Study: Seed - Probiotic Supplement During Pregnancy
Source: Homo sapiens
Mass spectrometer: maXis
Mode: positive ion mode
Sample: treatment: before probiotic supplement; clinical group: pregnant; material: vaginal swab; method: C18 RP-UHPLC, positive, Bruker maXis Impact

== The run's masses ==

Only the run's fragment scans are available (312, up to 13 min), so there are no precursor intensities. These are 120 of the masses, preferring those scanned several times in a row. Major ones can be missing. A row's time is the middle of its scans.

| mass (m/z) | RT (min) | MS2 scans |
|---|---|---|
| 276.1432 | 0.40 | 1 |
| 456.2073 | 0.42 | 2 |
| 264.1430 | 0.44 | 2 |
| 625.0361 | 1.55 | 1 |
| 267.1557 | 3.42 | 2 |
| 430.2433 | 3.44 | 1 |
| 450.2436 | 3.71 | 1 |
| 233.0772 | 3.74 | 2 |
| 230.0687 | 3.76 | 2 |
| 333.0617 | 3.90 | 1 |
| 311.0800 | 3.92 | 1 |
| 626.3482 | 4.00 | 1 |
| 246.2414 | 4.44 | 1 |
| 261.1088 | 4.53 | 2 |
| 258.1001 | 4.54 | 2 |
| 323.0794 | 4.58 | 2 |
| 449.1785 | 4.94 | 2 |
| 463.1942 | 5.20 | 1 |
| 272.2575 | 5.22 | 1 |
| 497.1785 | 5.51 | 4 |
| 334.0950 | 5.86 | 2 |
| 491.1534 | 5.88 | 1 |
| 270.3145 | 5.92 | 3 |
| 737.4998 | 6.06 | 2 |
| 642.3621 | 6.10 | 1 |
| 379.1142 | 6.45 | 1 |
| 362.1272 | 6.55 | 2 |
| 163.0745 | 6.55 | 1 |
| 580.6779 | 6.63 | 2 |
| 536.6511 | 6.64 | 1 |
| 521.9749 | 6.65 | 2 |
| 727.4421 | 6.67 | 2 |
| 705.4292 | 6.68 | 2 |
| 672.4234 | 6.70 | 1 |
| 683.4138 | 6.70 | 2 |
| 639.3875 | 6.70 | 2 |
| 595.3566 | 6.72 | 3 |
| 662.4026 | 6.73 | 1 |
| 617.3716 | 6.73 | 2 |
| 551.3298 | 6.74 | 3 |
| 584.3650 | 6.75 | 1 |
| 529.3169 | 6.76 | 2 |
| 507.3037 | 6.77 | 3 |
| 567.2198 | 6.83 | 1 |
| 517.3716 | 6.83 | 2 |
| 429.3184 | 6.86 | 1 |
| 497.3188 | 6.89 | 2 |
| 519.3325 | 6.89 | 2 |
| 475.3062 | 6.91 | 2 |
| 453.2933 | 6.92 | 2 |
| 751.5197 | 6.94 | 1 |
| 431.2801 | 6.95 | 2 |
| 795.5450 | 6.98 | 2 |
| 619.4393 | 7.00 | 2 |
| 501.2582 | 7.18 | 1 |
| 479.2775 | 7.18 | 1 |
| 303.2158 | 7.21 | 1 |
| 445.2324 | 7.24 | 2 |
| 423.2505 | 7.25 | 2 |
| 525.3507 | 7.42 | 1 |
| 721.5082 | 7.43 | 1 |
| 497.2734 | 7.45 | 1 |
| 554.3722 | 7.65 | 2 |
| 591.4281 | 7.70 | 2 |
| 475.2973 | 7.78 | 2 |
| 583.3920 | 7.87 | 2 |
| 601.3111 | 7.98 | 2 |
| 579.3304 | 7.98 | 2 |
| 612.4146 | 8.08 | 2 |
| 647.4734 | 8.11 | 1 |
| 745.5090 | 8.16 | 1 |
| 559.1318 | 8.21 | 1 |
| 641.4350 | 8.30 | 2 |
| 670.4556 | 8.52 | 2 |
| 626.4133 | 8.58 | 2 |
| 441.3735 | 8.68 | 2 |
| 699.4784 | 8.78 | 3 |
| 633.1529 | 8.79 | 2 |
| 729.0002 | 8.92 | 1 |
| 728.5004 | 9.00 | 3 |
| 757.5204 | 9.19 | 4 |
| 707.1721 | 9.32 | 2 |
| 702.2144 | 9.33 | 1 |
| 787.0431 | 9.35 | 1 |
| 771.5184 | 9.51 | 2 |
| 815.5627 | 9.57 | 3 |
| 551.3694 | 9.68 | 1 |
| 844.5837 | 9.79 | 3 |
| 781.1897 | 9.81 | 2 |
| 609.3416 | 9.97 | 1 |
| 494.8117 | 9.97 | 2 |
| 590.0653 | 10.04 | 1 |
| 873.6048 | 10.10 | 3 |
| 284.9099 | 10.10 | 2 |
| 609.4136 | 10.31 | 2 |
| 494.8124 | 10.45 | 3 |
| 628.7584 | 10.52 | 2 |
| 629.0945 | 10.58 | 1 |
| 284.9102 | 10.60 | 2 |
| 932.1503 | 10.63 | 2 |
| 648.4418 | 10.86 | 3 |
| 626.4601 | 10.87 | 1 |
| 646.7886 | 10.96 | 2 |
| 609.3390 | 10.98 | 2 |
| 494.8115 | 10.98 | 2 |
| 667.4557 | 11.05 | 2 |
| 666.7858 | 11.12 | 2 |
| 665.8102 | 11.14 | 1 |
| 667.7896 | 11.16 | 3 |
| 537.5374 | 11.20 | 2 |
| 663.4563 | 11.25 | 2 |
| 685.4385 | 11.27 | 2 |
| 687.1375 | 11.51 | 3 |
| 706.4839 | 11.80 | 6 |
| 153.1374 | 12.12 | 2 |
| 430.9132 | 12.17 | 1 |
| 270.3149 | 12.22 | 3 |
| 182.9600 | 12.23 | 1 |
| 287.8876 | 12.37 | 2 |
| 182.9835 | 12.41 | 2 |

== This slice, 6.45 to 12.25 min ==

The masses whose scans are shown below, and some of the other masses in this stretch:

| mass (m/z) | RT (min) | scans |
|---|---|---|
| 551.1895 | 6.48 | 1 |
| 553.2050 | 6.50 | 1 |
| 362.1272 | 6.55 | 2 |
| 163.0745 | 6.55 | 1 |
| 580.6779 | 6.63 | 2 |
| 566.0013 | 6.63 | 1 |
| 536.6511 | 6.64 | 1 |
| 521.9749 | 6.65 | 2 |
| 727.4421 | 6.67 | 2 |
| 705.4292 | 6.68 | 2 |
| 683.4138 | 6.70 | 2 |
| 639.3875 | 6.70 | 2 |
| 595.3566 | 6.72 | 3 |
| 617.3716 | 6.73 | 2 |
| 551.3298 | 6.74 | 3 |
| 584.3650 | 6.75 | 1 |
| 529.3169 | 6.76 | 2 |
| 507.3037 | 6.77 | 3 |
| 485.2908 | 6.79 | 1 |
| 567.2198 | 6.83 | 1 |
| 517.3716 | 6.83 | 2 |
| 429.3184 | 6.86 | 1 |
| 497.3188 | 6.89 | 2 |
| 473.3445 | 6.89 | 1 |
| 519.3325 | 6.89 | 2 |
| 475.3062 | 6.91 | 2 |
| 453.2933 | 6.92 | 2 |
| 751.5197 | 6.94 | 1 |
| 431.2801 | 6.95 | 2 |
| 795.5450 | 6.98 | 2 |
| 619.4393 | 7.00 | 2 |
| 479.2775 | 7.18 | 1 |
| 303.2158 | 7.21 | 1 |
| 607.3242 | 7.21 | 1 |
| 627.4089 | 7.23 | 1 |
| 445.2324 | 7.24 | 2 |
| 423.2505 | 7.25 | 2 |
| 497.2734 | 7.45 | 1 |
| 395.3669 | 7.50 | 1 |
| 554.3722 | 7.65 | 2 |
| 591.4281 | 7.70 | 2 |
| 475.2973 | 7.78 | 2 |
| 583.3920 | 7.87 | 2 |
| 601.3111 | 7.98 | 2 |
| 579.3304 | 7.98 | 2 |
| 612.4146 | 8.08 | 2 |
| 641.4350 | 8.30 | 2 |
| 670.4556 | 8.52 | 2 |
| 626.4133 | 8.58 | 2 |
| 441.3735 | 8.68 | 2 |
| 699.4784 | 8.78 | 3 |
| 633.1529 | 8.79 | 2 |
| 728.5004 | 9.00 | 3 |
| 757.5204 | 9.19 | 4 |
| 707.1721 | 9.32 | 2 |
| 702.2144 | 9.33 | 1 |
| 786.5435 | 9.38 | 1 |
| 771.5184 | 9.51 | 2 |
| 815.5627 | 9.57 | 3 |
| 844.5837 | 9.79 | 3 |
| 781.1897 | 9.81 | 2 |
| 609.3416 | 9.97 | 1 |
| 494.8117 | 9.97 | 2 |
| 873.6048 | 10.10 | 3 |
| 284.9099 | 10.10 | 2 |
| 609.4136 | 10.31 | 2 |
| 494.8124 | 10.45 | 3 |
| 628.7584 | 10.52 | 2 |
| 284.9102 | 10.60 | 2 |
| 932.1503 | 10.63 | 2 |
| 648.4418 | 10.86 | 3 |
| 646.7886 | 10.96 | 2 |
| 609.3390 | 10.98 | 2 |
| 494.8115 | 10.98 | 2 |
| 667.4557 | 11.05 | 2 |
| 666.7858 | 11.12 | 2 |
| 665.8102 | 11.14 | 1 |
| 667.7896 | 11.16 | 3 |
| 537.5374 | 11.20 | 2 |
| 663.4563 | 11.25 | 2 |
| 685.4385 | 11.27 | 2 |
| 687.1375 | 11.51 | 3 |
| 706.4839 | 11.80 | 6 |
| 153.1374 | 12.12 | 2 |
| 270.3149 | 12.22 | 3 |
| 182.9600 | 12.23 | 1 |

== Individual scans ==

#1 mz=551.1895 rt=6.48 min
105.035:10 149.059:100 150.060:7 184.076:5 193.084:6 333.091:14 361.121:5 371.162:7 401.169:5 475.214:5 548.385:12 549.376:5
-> C30H31O10+; most likely C30H30O10 as [M+H]+. No structure assigned. Confidence 0.83.
Assigned peaks:
m/z 371.162 C25H23O3+ loss of C5H8O7
m/z 193.084 C11H13O3+
m/z 149.059 C9H9O2+
m/z 105.035 C7H5O+
Possible structures for C30H30O10 [M+H]+ (probability):
O=C(OCCOCCOC(=O)c1ccccc1C(=O)OCCOCCOC(=O)c1ccccc1)c1ccccc1 (in silico): 0.19
not listed: 0.81

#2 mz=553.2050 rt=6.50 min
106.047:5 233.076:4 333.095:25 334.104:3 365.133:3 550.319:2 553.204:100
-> C28H34NaO10+; most likely C28H34O10 as [M+Na]+. No structure assigned. A better scan would help confirm this. Confidence 0.70.
Assigned peaks:
m/z 553.204 C28H34NaO10+ precursor
m/z 365.133 C20H22NaO5+ loss of C8H12O5
Possible structures for C28H34O10 [M+Na]+ (probability):
bis[2-(2-benzoyloxyethoxy)ethyl] hexanedioate, O=C(CCCCC(=O)OCCOCCOC(=O)c1ccccc1)OCCOCCOC(=O)c1ccccc1: 0.26
not listed: 0.74

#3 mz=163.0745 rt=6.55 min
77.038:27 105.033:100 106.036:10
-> Ion formula probably C10H11O2+. A better scan would help confirm this. Confidence 0.83.
Assigned peaks:
m/z 105.033 C7H5O+ loss of C3H6O
m/z 77.038 C6H5+ loss of C4H6O2
Possible structures (probability):
Benzoylacetone, CC(=O)CC(=O)c1ccccc1 as [M+H]+: 0.25
2-hydroxypropyl benzoate, CC(O)COC(=O)c1ccccc1 as [M+H-H2O]+: 0.04
Allyl benzoate, C=CCOC(=O)c1ccccc1 as [M+H]+: 0.03
not listed: 0.68

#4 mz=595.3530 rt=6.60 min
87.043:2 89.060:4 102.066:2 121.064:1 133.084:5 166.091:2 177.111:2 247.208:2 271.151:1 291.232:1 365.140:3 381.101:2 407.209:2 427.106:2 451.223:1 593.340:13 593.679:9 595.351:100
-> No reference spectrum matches. No confident formula. Fragments with one fitting formula: 89.060 C4H9O2+, 87.043 C4H7O2+.

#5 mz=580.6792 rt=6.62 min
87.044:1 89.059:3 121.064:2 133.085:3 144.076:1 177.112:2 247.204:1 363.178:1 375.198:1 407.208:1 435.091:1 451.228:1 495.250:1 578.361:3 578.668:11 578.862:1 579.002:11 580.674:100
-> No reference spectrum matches. No confident formula. Fragments with one fitting formula: 89.059 C4H9O2+, 87.044 C4H7O2+.

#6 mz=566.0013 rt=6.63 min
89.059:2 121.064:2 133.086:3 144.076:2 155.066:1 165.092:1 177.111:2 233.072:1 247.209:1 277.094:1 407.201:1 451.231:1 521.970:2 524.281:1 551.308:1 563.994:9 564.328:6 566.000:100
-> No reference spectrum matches. No confident formula. Fragments with one fitting formula: 89.059 C4H9O2+.

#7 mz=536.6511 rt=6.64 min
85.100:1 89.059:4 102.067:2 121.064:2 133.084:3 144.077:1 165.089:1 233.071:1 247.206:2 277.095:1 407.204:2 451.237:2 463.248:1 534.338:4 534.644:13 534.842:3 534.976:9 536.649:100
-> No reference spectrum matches. No confident formula. Fragments with one fitting formula: 89.059 C4H9O2+, 85.100 C6H13+.

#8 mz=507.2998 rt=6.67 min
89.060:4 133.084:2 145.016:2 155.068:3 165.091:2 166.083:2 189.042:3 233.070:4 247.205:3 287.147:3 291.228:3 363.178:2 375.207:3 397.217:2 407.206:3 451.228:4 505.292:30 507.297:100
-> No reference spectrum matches. No confident formula. Fragments with one fitting formula: 89.060 C4H9O2+.

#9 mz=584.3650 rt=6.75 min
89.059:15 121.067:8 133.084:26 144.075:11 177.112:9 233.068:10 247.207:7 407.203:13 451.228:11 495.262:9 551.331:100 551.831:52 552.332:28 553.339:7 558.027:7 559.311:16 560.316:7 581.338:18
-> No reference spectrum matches. No confident formula. Fragments with one fitting formula: 144.075 C5H10N3O2+, 89.059 C4H9O2+.

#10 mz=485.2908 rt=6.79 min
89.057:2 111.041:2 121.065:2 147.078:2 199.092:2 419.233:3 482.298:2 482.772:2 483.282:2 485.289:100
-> Ion formula probably C22H46O9P+. A better scan would help confirm this.

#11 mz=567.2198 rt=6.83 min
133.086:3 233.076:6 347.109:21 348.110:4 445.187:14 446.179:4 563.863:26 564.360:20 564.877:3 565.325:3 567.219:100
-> Ion formula probably C29H36NaO10+. A better scan would help confirm this.

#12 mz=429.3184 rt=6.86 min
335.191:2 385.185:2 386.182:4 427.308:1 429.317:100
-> Ion formula probably C22H46NaO6+. A better scan would help confirm this.

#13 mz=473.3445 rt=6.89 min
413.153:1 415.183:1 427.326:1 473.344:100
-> Ion formula probably C24H50NaO7+. A better scan would help confirm this.

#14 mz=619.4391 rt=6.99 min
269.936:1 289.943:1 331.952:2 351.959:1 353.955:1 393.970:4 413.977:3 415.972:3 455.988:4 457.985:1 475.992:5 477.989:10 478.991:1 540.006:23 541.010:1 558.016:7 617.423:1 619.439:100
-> Ion formula C31H64NaO10+; adduct and structure open. Another ion of the same compound would help confirm this.

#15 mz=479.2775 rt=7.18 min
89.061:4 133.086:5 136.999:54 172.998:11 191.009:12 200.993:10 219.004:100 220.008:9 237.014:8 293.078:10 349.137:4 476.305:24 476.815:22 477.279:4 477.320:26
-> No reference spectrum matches. Formula candidates: C23H44O8P+, score 0.25.

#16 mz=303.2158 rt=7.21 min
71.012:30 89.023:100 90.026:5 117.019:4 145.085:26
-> Tentatively dibutyl 2-butoxybutanedioate, CCCCOC(=O)CC(OCCCC)C(=O)OCCCC (C16H30O5, [M+H]+). Confidence 0.59.
Assigned peaks:
m/z 145.085 C7H13O3+ loss of C9H18O2
m/z 117.019 C4H5O4+ loss of C12H26O
m/z 89.023 C3H5O3+
m/z 71.012 C3H3O2+
Possible structures for C16H30O5 [M+H]+ (probability):
dibutyl 2-butoxybutanedioate, CCCCOC(=O)CC(OCCCC)C(=O)OCCCC: 0.59
bis(2-methylpropyl) 2-(2-methylpropoxy)butanedioate, CC(C)COC(=O)CC(OCC(C)C)C(=O)OCC(C)C: 0.09
not listed: 0.32

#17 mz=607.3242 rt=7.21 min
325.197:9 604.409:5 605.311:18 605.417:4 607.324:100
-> Ion formula probably C34H48NaO8+. A better scan would help confirm this.

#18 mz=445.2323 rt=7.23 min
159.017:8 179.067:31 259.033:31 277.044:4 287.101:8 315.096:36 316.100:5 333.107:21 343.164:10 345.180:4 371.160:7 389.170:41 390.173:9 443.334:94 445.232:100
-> Ion formula probably C20H39NaO7P+. Confidence 0.90.
Assigned peaks:
m/z 445.232 C20H39NaO7P+ precursor
m/z 389.170 C16H31NaO7P+ loss of C4H8
m/z 371.160 C16H29NaO6P+ loss of C4H10O
m/z 333.107 C12H23NaO7P+ loss of C8H16
m/z 315.096 C12H21NaO6P+ loss of C8H18O
m/z 287.101 C11H21NaO5P+ loss of C9H18O2
m/z 277.044 C8H15NaO7P+ loss of C12H24
m/z 259.033 C8H13NaO6P+ loss of C12H26O
m/z 179.067 C8H12NaO3+
m/z 159.017 C4H9NaO3P+

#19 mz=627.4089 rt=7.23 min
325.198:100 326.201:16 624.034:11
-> Elutes with scan 16, and the two masses fit one molecule, C16H30O5, as [M+H]+ there and [2M+Na]+ here. That would make the ion C32H60NaO10+.

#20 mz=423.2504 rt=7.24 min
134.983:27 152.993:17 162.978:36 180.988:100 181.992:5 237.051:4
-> Tentatively dibutyl 2-dibutoxyphosphorylbutanedioate, CCCCOC(=O)CC(C(=O)OCCCC)P(=O)(OCCCC)OCCCC (C20H39O7P, [M+H]+). Confidence 0.64.
Assigned peaks:
m/z 237.051 C8H14O6P+ loss of C12H26O
m/z 180.988 C4H6O6P+
m/z 162.978 C4H4O5P+
m/z 152.993 C3H6O5P+
m/z 134.983 C3H4O4P+
Possible structures for C20H39O7P [M+H]+ (probability):
dibutyl 2-dibutoxyphosphorylbutanedioate, CCCCOC(=O)CC(C(=O)OCCCC)P(=O)(OCCCC)OCCCC: 0.64
not listed: 0.36

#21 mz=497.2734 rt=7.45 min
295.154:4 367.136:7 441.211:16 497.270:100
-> C24H42NaO9+; most likely C24H42O9 as [M+Na]+. No structure assigned. Another ion of the same compound would help confirm this. Confidence 0.78.
Assigned peaks:
m/z 497.270 C24H42NaO9+ precursor
m/z 441.211 C20H34NaO9+ loss of C4H8
m/z 367.136 C16H24NaO8+ loss of C8H18O

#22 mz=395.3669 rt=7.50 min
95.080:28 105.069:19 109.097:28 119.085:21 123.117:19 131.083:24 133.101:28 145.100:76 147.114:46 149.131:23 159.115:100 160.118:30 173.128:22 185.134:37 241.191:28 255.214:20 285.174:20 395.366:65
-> Ion formula probably C29H47+.

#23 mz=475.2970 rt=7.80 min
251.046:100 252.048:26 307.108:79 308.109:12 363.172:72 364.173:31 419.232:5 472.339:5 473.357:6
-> Tentatively bis(2,4-ditert-butylphenyl) hydrogen phosphate, CC(C)(C)c1ccc(OP(=O)(O)Oc2ccc(C(C)(C)C)cc2C(C)(C)C)c(C(C)(C)C)c1 (C28H43O4P, [M+H]+). Confidence 0.56. Likely class: Organic phosphoric acids and derivatives.
Assigned peaks:
m/z 419.232 C24H36O4P+ loss of C4H8
m/z 363.172 C20H28O4P+ loss of C8H16
m/z 307.108 C16H20O4P+ loss of C12H24
m/z 251.046 C12H12O4P+
Possible structures for C28H43O4P [M+H]+ (probability):
bis(2,4-ditert-butylphenyl) hydrogen phosphate, CC(C)(C)c1ccc(OP(=O)(O)Oc2ccc(C(C)(C)C)cc2C(C)(C)C)c(C(C)(C)C)c1: 0.56
not listed: 0.44

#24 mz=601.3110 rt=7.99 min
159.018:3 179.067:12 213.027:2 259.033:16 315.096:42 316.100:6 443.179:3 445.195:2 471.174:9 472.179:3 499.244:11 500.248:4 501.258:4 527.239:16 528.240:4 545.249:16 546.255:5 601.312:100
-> C28H51NaO10P+; most likely C28H51O10P as [M+Na]+. No structure assigned. Confidence 0.85.
Assigned peaks:
m/z 601.312 C28H51NaO10P+ precursor
m/z 545.249 C24H43NaO10P+ loss of C4H8
m/z 527.239 C24H41NaO9P+ loss of C4H10O
m/z 471.174 C20H33NaO9P+ loss of C8H18O
m/z 443.179 C19H33NaO8P+ loss of C9H18O2
m/z 213.027 C7H11NaO4P+
m/z 179.067 C8H12NaO3+
m/z 159.018 C4H9NaO3P+

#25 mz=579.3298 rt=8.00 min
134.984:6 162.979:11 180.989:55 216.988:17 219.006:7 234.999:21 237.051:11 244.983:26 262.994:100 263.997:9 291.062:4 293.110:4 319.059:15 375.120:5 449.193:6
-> Elutes with scan 24, and the two masses fit one molecule, C28H51O10P, as [M+Na]+ there and [M+H]+ here. The ion is then C28H52O10P+.
Assigned peaks:
m/z 449.193 C20H34O9P+ loss of C8H18O
m/z 262.994 C8H8O8P+
m/z 244.983 C8H6O7P+
m/z 237.051 C8H14O6P+
m/z 234.999 C7H8O7P+
m/z 216.988 C7H6O6P+
m/z 180.989 C4H6O6P+
m/z 162.979 C4H4O5P+
m/z 134.984 C3H4O4P+

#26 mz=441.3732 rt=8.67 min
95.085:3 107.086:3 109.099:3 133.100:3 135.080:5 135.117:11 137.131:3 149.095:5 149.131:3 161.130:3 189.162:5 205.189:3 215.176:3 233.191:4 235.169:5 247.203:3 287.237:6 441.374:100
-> Likely 11-oxo-alpha-amyrin, CC1CCC2(C)CCC3(C)C(=CC(=O)C4C5(C)CCC(O)C(C)(C)C5CCC43C)C2C1C (C30H48O2, [M+H]+). Confidence 0.70.
Assigned peaks:
m/z 441.374 C30H49O2+ precursor
m/z 287.237 C20H31O+ loss of C10H18O
m/z 247.203 C17H27O+ loss of C13H22O
m/z 235.169 C15H23O2+
m/z 233.191 C16H25O+
m/z 149.095 C10H13O+
m/z 137.131 C10H17+
m/z 135.117 C10H15+
m/z 135.080 C9H11O+
m/z 133.100 C10H13+
m/z 107.086 C8H11+
m/z 95.085 C7H11+
Possible structures for C30H48O2 [M+H]+ (probability):
11-oxo-alpha-amyrin, CC1CCC2(C)CCC3(C)C(=CC(=O)C4C5(C)CCC(O)C(C)(C)C5CCC43C)C2C1C: 0.70
11-oxo-beta-amyrin, CC1(C)CCC2(C)CCC3(C)C(=CC(=O)C4C5(C)CCC(O)C(C)(C)C5CCC43C)C2C1: 0.16
not listed: 0.14

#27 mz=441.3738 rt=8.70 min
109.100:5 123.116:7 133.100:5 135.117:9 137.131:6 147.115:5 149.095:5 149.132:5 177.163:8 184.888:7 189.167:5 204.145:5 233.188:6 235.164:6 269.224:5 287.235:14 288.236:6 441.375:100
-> Ion formula C30H49O2+; adduct and structure open. Confidence 0.96.
Assigned peaks:
m/z 441.375 C30H49O2+ precursor
m/z 287.235 C20H31O+ loss of C10H18O
m/z 233.188 C16H25O+
m/z 177.163 C13H21+
m/z 149.132 C11H17+
m/z 149.095 C10H13O+
m/z 137.131 C10H17+
m/z 135.117 C10H15+
m/z 133.100 C10H13+
m/z 123.116 C9H15+
m/z 109.100 C8H13+

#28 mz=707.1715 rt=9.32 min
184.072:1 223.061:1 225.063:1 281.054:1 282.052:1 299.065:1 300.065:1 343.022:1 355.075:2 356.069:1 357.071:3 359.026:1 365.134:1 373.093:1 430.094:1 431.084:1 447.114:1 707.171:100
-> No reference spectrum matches. Formula candidates: C28H35O21+, score 0.20.

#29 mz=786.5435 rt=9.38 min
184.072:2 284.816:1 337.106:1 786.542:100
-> Ion formula probably C44H78NNaO7P+. Another ion of the same compound would help confirm this. Confidence 0.79.

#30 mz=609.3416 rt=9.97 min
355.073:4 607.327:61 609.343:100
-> Ion formula probably C34H50NaO8+. A better scan would help confirm this.

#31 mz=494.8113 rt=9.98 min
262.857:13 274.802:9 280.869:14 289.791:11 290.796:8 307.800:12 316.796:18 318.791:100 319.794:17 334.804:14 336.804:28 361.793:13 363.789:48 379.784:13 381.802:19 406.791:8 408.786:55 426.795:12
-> Likely inorganic or metal-containing ion. Confidence 0.80.

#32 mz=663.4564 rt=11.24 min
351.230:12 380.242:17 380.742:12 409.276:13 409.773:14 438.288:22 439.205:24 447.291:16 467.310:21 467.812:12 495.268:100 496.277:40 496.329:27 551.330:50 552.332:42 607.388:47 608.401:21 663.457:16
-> [M+H]+ of C42H63O4P. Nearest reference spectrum Tris(2,4-di-tert-butylphenyl)phosphate, CC(C)(C)c1ccc(OP(=O)(Oc2ccc(C(C)(C)C)cc2C(C)(C)C)Oc2ccc(C(C)(C)C)cc2C(C)(C)C)c(C(C)(C)C)c1; the fit is partial, so an isomer is as likely.
Assigned peaks:
m/z 663.457 C42H64O4P+ precursor
m/z 607.388 C38H56O4P+ loss of C4H8
m/z 551.330 C34H48O4P+ loss of C8H16
m/z 495.268 C30H40O4P+ loss of C12H24
m/z 439.205 C26H32O4P+

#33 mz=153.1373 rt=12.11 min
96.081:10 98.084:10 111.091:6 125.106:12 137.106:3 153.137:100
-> Ion formula C9H17N2+; adduct and structure open. Confidence 1.00. Likely class: Azepanes.
Assigned peaks:
m/z 153.137 C9H17N2+ precursor
m/z 137.106 C8H13N2+ loss of CH4
m/z 125.106 C7H13N2+ loss of C2H4
m/z 111.091 C6H11N2+ loss of C3H6
m/z 96.081 C6H10N+ loss of C3H7N

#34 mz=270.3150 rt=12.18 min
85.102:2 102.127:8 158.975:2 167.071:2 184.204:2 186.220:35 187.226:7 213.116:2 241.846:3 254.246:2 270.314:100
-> Ion formula C18H40N+; adduct and structure open. Confidence 1.00. Likely class: Organonitrogen compounds.
Assigned peaks:
m/z 270.314 C18H40N+ precursor
m/z 186.220 C12H28N+ loss of C6H12
m/z 184.204 C12H26N+ loss of C6H14
m/z 102.127 C6H16N+ loss of C12H24
m/z 85.102 C6H13+ loss of C12H27N

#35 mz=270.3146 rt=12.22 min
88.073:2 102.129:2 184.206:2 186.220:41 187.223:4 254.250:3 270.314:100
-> Ion formula C18H40N+; adduct and structure open. Confidence 1.00.
Assigned peaks:
m/z 270.314 C18H40N+ precursor
m/z 186.220 C12H28N+ loss of C6H12
m/z 184.206 C12H26N+ loss of C6H14
m/z 102.129 C6H16N+ loss of C12H24

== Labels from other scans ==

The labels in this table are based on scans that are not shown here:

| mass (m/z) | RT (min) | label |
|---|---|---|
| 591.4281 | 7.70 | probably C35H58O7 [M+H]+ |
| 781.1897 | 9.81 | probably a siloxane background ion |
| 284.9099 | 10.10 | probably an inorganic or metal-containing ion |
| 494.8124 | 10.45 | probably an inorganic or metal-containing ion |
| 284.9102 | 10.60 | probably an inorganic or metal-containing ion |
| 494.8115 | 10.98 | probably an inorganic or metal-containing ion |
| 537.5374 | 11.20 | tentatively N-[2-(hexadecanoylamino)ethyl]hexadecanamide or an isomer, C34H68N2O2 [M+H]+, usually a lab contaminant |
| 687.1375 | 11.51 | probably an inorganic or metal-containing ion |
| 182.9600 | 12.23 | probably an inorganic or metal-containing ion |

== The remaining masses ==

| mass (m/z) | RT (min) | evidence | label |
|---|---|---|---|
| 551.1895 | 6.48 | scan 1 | probably C30H30O10 [M+H]+ |
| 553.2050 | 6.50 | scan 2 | probably C28H34O10 [M+Na]+ |
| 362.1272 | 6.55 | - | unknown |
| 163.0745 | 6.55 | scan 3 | tentatively C10H11O2+ |
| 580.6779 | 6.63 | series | likely a PEG-type polymer or detergent, one of a series with steps of C2H4O |
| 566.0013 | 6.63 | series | likely a PEG-type polymer or detergent, one of a series with steps of C2H4O |
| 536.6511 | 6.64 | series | likely a PEG-type polymer or detergent, one of a series with steps of C2H4O |
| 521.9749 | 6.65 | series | likely a PEG-type polymer or detergent, one of a series with steps of C2H4O |
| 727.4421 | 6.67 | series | likely a PEG-type polymer or detergent, one of a series with steps of C2H4O |
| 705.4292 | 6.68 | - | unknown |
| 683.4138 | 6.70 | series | likely a PEG-type polymer or detergent, one of a series with steps of C2H4O |
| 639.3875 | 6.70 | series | likely a PEG-type polymer or detergent, one of a series with steps of C2H4O |
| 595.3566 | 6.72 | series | likely a PEG-type polymer or detergent, one of a series with steps of C2H4O |
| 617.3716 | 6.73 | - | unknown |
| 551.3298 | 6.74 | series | likely a PEG-type polymer or detergent, one of a series with steps of C2H4O |
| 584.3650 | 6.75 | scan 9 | unknown |
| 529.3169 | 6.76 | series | likely a PEG-type polymer or detergent, one of a series with steps of C2H4O |
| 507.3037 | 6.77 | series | likely a PEG-type polymer or detergent, one of a series with steps of C2H4O |
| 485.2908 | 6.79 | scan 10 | tentatively C22H46O9P+, in a PEG-type series, so probably a contaminant |
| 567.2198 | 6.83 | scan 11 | tentatively C29H36NaO10+ |
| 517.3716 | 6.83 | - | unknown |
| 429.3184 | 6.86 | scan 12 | tentatively C22H46NaO6+ |
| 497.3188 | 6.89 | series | likely a PEG-type polymer or detergent, one of a series with steps of C2H4O |
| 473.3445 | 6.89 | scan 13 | tentatively C24H50NaO7+ |
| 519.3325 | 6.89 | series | likely a PEG-type polymer or detergent, one of a series with steps of C2H4O |
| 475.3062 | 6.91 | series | likely a PEG-type polymer or detergent, one of a series with steps of C2H4O |
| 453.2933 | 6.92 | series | likely a PEG-type polymer or detergent, one of a series with steps of C2H4O |
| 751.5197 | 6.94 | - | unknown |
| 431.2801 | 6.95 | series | likely a PEG-type polymer or detergent, one of a series with steps of C2H4O |
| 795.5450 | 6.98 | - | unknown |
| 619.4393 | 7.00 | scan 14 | probably C31H64NaO10+ |
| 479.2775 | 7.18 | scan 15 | unknown |
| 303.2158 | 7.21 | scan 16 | tentatively dibutyl 2-butoxybutanedioate, C16H30O5 [M+H]+, usually a lab contaminant |
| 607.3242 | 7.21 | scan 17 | tentatively C34H48NaO8+ |
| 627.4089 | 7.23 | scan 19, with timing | probably [2M+Na]+ of the molecule that gives 303.2158 (tentatively dibutyl 2-butoxybutanedioate), usually a lab contaminant |
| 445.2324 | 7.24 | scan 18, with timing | probably [M+Na]+ of the molecule that gives 423.2505 (tentatively dibutyl 2-dibutoxyphosphorylbutanedioate), usually a lab contaminant |
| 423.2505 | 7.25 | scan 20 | tentatively dibutyl 2-dibutoxyphosphorylbutanedioate, C20H39O7P [M+H]+, usually a lab contaminant |
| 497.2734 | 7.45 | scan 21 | probably C24H42O9 [M+Na]+ |
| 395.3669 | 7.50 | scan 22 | tentatively C29H47+ |
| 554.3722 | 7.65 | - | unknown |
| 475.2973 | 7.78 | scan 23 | tentatively bis(2,4-ditert-butylphenyl) hydrogen phosphate, C28H43O4P [M+H]+, usually a lab contaminant |
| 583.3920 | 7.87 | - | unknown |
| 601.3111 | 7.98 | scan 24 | probably C28H51O10P [M+Na]+ |
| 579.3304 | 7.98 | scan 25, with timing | probably [M+H]+ of the molecule that gives 601.3111 (C28H51O10P) |
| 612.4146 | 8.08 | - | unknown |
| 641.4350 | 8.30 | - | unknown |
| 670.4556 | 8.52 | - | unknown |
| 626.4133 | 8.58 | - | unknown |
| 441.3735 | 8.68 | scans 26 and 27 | likely 11-oxo-alpha-amyrin, C30H48O2 [M+H]+ |
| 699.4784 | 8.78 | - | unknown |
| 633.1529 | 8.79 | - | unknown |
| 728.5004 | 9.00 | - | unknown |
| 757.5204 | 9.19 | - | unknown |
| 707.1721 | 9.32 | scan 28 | unknown |
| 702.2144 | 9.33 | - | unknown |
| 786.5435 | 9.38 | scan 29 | tentatively C44H78NNaO7P+ |
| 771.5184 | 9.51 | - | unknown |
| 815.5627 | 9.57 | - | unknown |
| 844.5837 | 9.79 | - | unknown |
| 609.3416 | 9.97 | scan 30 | tentatively C34H50NaO8+ |
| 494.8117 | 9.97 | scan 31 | probably an inorganic or metal-containing ion |
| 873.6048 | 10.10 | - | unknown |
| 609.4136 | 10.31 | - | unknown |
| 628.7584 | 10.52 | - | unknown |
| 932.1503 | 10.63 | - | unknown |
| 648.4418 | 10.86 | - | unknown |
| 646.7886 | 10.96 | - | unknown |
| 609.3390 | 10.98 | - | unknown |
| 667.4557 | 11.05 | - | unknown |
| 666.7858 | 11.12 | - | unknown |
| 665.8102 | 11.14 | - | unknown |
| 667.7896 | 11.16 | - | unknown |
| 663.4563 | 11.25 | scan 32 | tentatively Tris(2,4-di-tert-butylphenyl)phosphate or an isomer, C42H63O4P [M+H]+, usually a lab contaminant |
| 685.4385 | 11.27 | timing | probably [M+Na]+ of the molecule that gives 663.4563 (tentatively Tris(2,4-di-tert-butylphenyl)phosphate or an isomer), usually a lab contaminant |
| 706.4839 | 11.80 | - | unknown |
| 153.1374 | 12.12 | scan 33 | C9H17N2+ |
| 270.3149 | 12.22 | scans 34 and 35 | C18H40N+ |

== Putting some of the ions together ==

- At 7.21 min, 2 masses probably come from one molecule, tentatively dibutyl 2-butoxybutanedioate (C16H30O5), usually a lab contaminant: 303.2158 [M+H]+ and 627.4089 [2M+Na]+.
- At 7.25 min, 2 masses probably come from one molecule, tentatively dibutyl 2-dibutoxyphosphorylbutanedioate (C20H39O7P), usually a lab contaminant: 423.2505 [M+H]+ and 445.2324 [M+Na]+.
- At 7.98 min, 2 masses probably come from one molecule, C28H51O10P: 601.3111 [M+Na]+ and 579.3304 [M+H]+.
- At 11.25 min, 2 masses probably come from one molecule, tentatively Tris(2,4-di-tert-butylphenyl)phosphate or an isomer (C42H63O4P), usually a lab contaminant: 663.4563 [M+H]+ and 685.4385 [M+Na]+.